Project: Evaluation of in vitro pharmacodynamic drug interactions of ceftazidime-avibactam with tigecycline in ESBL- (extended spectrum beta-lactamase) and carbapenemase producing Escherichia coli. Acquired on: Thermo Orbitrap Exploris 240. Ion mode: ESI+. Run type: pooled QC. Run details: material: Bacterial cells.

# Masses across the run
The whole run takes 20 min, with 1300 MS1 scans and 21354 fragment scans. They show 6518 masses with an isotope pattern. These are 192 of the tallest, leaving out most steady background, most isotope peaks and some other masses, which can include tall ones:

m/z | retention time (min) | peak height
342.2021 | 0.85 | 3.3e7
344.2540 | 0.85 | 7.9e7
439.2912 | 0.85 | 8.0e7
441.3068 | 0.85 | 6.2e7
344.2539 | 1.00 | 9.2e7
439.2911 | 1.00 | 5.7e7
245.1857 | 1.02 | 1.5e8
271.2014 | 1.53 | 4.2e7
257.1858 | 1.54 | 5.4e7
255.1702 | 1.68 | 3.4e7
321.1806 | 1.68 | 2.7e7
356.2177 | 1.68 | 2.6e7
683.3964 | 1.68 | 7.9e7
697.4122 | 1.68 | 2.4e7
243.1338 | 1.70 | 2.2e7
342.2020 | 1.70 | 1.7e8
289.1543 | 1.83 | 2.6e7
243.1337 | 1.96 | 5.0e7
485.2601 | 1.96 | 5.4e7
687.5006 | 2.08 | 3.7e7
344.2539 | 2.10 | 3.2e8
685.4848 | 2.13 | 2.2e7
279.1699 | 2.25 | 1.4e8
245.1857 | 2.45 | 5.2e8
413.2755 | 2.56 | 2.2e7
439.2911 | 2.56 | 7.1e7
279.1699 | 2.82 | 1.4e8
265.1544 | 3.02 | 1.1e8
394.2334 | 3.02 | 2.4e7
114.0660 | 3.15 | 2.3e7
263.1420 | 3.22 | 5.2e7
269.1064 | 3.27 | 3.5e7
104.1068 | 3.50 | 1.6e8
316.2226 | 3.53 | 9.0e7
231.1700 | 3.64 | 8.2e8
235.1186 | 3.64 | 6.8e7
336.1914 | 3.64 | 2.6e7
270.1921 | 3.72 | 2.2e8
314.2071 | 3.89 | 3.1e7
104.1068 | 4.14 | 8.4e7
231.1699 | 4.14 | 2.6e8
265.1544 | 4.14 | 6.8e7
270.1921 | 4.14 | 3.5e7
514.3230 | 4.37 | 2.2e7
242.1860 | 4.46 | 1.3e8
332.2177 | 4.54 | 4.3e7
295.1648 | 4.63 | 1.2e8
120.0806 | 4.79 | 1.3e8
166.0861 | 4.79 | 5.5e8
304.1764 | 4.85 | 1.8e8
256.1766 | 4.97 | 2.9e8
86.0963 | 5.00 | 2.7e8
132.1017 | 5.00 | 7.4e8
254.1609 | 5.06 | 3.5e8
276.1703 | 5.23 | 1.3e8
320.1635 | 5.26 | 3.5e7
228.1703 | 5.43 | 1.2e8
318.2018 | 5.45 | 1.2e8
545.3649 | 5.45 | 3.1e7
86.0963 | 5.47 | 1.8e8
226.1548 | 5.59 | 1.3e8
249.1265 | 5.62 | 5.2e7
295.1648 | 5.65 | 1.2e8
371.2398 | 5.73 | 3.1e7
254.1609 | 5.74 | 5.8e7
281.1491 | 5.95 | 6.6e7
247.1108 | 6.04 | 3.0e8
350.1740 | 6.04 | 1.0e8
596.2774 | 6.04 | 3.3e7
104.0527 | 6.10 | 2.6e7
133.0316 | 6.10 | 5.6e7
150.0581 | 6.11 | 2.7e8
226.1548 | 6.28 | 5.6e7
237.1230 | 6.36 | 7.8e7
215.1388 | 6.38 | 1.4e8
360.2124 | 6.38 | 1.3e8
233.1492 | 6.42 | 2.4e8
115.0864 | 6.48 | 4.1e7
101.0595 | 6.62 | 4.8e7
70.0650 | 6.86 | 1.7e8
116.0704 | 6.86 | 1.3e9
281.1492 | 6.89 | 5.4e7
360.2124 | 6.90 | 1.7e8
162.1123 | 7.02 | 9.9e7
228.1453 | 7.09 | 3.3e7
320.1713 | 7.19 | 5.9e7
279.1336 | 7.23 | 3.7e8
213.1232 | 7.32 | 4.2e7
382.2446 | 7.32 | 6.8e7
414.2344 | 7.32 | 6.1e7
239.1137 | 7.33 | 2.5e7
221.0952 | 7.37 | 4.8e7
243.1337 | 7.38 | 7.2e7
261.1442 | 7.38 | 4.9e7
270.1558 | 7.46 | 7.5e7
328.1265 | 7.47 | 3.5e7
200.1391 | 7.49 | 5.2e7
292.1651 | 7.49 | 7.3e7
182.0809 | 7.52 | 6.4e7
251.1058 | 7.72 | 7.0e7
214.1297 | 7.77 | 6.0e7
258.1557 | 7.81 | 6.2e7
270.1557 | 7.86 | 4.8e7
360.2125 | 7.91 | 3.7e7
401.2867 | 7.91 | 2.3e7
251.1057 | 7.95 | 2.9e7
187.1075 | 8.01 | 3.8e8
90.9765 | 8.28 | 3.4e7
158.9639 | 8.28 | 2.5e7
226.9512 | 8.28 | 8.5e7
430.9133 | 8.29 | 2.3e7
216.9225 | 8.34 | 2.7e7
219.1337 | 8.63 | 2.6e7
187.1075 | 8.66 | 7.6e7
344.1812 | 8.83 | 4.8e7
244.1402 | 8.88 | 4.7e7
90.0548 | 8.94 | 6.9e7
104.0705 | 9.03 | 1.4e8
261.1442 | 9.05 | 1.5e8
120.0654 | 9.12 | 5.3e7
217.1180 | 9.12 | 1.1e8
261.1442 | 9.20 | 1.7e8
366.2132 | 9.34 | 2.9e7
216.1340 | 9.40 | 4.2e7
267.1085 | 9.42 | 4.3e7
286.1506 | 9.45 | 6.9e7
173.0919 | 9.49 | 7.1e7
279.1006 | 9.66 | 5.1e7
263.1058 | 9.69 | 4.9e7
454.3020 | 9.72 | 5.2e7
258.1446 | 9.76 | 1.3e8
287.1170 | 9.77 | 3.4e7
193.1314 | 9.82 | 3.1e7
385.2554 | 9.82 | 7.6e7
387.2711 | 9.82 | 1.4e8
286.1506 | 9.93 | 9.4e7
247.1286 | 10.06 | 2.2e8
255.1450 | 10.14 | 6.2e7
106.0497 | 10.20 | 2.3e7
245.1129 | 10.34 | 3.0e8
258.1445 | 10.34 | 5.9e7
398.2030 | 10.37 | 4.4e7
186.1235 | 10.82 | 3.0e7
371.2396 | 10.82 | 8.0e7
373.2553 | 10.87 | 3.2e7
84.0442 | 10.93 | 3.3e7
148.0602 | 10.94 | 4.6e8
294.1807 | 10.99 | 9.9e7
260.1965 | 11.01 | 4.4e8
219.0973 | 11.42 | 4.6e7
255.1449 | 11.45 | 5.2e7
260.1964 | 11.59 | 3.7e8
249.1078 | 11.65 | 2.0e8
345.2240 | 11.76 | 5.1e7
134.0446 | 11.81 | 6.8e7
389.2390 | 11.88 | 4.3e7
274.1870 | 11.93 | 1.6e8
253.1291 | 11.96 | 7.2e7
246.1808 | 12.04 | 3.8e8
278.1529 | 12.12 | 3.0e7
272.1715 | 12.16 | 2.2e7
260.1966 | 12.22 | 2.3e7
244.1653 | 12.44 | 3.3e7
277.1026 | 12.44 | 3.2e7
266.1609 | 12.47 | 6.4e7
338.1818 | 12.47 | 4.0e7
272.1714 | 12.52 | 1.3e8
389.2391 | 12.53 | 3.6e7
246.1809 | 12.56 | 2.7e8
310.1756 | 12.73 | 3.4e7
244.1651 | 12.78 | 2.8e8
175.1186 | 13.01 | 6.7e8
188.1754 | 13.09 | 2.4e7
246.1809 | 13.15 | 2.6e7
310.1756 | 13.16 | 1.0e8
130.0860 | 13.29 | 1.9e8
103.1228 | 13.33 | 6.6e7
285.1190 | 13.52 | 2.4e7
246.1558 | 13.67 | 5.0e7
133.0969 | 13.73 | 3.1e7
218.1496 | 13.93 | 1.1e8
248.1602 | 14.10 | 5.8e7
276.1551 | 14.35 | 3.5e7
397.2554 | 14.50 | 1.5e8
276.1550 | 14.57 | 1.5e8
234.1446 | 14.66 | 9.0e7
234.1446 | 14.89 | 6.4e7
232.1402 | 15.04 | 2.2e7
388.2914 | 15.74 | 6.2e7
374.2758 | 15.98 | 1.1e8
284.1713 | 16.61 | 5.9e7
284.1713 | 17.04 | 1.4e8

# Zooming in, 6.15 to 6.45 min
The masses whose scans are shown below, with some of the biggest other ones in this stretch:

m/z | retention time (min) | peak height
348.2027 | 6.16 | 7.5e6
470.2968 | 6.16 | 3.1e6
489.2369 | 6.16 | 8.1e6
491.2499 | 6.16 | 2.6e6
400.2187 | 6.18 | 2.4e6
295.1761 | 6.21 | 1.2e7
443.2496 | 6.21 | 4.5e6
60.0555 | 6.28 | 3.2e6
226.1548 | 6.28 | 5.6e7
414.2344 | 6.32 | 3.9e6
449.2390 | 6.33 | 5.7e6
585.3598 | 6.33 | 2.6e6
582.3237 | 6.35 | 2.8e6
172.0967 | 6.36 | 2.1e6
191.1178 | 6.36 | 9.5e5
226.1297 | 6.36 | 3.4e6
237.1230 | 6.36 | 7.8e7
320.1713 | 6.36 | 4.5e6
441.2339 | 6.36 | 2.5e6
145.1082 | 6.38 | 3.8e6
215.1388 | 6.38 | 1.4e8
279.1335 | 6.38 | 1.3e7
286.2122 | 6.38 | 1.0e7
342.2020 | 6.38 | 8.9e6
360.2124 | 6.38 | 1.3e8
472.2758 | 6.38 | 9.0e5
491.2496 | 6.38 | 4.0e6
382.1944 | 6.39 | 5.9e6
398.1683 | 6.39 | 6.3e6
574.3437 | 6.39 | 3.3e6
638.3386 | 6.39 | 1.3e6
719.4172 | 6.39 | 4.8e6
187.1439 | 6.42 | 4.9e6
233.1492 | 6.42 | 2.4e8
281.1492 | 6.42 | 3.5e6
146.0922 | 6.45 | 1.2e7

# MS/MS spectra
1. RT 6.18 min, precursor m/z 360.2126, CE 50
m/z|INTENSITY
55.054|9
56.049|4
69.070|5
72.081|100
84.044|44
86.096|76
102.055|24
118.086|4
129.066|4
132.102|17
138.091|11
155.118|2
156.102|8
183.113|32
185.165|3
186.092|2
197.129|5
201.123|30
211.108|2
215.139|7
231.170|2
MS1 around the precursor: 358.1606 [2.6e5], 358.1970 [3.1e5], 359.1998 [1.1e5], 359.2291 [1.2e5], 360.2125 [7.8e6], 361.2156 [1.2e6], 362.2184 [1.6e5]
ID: [M+H]+ of C16H29N3O6; a weak lead is Glu-Val-Leu, CC(C)CC(NC(=O)C(NC(=O)C(N)CCC(=O)O)C(C)C)C(=O)O or something close to it. Class: Polypeptides.

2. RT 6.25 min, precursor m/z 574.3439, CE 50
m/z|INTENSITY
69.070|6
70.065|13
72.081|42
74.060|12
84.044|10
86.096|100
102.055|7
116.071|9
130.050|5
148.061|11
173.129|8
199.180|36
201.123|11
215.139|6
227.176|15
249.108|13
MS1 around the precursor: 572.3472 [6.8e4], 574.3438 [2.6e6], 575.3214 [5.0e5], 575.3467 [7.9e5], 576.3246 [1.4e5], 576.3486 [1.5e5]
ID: The ion is C26H48N5O9+.

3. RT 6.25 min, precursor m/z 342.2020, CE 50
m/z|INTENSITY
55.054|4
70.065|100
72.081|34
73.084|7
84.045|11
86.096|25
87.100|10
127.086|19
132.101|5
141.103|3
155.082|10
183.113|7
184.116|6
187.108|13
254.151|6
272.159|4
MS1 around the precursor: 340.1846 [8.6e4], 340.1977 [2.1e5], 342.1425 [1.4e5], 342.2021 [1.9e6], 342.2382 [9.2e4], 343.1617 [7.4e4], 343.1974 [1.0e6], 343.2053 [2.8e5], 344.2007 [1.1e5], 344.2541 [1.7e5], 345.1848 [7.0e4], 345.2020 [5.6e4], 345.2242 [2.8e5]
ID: Elutes with scan 1, and together they fit one molecule, C16H29N3O6, as [M+H]+ there and [M+H-H2O]+ here. So this ion is probably C16H28N3O5+.

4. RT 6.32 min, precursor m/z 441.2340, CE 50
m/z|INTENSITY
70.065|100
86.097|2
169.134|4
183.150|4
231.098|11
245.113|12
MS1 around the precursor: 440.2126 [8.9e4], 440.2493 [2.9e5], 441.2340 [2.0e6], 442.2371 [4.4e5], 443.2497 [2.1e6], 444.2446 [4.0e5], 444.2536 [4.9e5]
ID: C20H33N4O7+; most likely C20H32N4O7 as [M+H]+. No structure assigned. Class: Polypeptides.
Possible structures for C20H32N4O7 [M+H]+ (probability): CC(C)C(NC(=O)C1CCCN1)C(=O)N1CCCC1C(=O)NC(CCC(=O)O)C(=O)O (in silico): 16%; CC(C)C(N)C(=O)N1CCCC1C(=O)N1CCCC1C(=O)NC(CCC(=O)O)C(=O)O (in silico): 3%; other: 81%

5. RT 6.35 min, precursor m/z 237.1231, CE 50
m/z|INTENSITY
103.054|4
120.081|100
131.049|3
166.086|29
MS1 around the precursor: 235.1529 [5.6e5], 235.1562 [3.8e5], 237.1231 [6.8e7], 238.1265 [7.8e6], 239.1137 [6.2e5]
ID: C12H17N2O3+; most likely C12H16N2O3 as [M+H]+. No structure assigned. Class: Carboxylic acids and derivatives.
Possible structures for C12H16N2O3 [M+H]+ (probability): Ala-phe, CC(N)C(=O)NC(Cc1ccccc1)C(=O)O: 31%; other: 69%

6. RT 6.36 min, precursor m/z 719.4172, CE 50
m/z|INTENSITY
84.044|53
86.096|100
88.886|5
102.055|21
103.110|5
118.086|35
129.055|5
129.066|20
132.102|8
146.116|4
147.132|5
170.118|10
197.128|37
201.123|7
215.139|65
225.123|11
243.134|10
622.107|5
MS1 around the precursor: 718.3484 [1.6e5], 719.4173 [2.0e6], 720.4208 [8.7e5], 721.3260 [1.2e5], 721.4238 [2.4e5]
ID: The ion is C32H59N6O12+.
Possible structures for C16H29N3O6 [2M+H]+ (probability): Glu-Leu-Val, CC(C)CC(NC(=O)C(N)CCC(=O)O)C(=O)NC(C(=O)O)C(C)C: 10%; Glu-Ile-Val, CCC(C)C(NC(=O)C(N)CCC(=O)O)C(=O)NC(C(=O)O)C(C)C: 6%; other: 84%

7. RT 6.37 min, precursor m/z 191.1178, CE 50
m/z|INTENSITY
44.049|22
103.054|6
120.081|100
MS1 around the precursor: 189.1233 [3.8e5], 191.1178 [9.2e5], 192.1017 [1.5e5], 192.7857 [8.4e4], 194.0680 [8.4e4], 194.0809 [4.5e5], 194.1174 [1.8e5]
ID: The ion is C11H15N2O+.

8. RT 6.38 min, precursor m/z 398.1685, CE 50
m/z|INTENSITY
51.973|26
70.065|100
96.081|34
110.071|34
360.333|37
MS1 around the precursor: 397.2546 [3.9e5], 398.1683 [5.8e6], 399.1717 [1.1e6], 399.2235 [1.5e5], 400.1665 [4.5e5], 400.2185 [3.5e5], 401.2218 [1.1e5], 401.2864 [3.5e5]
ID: This mass peaks at the same time as that of scan 1, and the two masses fit one molecule, C16H29N3O6, as [M+H]+ there and [M+K]+ here. From this scan alone: [M+K]+ of C16H29N3O6; a weak lead is Glu-Ile-Val, CCC(C)C(NC(=O)C(N)CCC(=O)O)C(=O)NC(C(=O)O)C(C)C or something close to it. This ion alone may not settle the call.

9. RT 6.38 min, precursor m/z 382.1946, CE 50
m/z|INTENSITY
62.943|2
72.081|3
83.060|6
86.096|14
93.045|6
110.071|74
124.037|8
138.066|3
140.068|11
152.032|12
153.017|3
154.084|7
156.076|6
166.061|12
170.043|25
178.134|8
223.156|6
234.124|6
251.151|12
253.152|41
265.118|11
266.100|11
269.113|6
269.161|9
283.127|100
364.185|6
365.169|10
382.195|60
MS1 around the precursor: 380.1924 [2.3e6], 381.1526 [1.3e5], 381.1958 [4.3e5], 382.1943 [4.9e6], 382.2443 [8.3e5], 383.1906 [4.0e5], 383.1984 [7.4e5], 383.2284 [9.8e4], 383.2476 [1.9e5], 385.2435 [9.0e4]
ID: This mass peaks at the same time as that of scan 1, and together they fit one molecule, C16H29N3O6, as [M+H]+ there and [M+Na]+ here. So this ion is probably C16H29N3NaO6+.

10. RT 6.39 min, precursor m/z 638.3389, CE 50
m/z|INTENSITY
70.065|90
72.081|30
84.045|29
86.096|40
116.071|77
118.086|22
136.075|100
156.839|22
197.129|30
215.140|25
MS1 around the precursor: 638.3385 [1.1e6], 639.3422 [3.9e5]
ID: Small ions: 136.075 C8H10NO+, 118.086 C5H12NO2+, 86.096 C5H12N+, 72.081 C4H10N+, 70.065 C4H8N+. Commonly read as 136.075 (tyrosine immonium), 86.096 (leucine or isoleucine immonium), 70.065 (proline immonium), though other structures fit. No formula scored well. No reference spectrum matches.

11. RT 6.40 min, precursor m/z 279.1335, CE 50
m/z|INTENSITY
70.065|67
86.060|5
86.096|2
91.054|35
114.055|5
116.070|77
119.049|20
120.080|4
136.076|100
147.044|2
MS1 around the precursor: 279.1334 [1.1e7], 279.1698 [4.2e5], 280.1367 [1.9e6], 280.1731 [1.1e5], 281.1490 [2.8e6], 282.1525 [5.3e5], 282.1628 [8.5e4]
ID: Level 2: tyrosyl-proline | C14H18N2O4 | [M+H]+ | NC(Cc1ccc(O)cc1)C(=O)N1CCCC1C(=O)O. (Organic acids and derivatives / Carboxylic acids and derivatives)

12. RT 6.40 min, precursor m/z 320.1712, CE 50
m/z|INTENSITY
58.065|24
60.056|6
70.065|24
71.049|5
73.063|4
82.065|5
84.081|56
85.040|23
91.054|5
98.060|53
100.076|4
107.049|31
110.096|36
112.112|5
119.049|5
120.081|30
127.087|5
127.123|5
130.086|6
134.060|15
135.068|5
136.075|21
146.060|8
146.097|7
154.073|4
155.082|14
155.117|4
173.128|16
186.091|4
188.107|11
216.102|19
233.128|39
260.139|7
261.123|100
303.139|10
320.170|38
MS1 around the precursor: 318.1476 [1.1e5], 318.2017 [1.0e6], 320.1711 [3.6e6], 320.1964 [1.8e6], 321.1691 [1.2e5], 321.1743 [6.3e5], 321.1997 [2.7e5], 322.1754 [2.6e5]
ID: C15H22N5O3+; most likely C15H21N5O3 as [M+H]+. No structure assigned.
Possible structures for C15H21N5O3 [M+H]+ (probability): N=C(N)NCCCC1NC(=O)C(Cc2ccc(O)cc2)NC1=O: 43%; other: 57%

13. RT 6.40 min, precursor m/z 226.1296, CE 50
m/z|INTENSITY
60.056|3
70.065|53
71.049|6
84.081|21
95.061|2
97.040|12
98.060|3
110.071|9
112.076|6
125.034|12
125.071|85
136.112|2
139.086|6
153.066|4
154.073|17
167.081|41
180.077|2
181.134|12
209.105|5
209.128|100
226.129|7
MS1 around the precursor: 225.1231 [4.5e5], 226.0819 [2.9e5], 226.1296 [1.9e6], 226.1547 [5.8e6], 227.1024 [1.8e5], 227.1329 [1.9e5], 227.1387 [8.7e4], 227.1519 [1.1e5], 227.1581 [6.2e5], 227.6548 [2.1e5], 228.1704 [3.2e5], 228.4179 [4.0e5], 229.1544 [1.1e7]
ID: Small ions: 167.081 C8H11N2O2+, 125.071 C6H9N2O+, 97.040 C4H5N2O+, 84.081 C5H10N+, 70.065 C4H8N+. Commonly read as 84.081 (lysine or pipecolate immonium), 70.065 (proline immonium), though other structures fit. No formula scored well. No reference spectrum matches. The spectrum may be mixed.

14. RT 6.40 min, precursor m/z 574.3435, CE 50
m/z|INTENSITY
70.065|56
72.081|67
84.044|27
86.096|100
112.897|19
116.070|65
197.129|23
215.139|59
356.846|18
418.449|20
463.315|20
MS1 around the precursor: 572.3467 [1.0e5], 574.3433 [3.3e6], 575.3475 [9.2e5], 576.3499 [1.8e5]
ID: C26H48N5O9+; most likely C26H47N5O9 as [M+H]+. No structure assigned. A better scan would help confirm this.

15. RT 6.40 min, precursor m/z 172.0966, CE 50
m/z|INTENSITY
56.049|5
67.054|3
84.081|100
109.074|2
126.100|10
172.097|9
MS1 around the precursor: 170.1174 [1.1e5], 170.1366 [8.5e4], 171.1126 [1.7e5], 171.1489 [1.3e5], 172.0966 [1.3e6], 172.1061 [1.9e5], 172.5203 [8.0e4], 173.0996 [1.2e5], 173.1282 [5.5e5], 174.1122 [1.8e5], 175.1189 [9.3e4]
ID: C8H14NO3+; most likely C8H13NO3 as [M+H]+. No structure assigned.

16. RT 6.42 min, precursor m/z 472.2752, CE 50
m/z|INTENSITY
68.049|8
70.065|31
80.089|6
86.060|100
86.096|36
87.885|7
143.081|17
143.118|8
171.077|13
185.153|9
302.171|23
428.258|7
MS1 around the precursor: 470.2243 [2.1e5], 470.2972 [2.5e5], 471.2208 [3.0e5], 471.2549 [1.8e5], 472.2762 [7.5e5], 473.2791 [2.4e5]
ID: C21H38N5O7+; most likely C21H37N5O7 as [M+H]+. No structure assigned. Class: Carboxylic acids and derivatives.

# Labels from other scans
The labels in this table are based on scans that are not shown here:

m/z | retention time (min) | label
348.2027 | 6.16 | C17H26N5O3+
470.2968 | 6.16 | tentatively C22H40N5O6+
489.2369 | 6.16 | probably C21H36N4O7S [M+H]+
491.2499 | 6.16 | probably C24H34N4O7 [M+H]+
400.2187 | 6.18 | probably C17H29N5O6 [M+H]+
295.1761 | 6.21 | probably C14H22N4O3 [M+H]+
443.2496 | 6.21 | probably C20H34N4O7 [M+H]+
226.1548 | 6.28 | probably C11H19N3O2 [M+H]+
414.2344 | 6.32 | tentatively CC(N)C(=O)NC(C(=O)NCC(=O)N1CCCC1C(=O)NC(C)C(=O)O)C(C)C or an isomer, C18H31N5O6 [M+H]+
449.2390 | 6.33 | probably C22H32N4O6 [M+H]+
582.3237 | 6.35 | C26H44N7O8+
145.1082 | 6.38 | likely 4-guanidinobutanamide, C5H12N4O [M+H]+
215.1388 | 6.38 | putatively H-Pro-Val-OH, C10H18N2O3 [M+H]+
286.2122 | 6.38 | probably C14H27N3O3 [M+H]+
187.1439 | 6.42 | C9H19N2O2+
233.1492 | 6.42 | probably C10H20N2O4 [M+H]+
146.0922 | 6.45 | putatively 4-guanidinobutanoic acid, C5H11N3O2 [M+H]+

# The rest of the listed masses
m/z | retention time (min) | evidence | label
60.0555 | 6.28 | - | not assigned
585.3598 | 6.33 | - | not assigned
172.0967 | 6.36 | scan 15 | probably C8H13NO3 [M+H]+
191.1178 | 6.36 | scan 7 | C11H15N2O+
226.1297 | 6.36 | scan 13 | not assigned
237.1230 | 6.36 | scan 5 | probably C12H16N2O3 [M+H]+
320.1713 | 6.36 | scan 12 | probably C15H21N5O3 [M+H]+
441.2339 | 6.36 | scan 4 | probably C20H32N4O7 [M+H]+
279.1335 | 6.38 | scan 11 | putatively tyrosyl-proline, C14H18N2O4 [M+H]+
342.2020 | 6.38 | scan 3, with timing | probably [M+H-H2O]+ of the molecule that gives 360.2124 (tentatively Glu-Val-Leu or an isomer)
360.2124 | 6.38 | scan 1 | tentatively Glu-Val-Leu or an isomer, C16H29N3O6 [M+H]+
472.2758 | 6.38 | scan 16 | probably C21H37N5O7 [M+H]+
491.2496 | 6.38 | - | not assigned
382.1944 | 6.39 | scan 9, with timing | probably [M+Na]+ of the molecule that gives 360.2124 (tentatively Glu-Val-Leu or an isomer)
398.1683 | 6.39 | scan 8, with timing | tentatively Glu-Ile-Val or an isomer, C16H29N3O6 [M+K]+, though it may just be [M+K]+ of the molecule that gives 360.2124 (tentatively Glu-Val-Leu or an isomer)
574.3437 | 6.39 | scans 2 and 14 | probably C26H47N5O9 [M+H]+
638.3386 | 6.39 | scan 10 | not assigned
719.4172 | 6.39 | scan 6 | C32H59N6O12+
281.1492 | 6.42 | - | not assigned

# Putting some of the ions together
- At 6.38 min, 3 masses probably come from one molecule, tentatively Glu-Val-Leu or an isomer (C16H29N3O6): 360.2124 [M+H]+, 382.1944 [M+Na]+ and 342.2020 [M+H-H2O]+.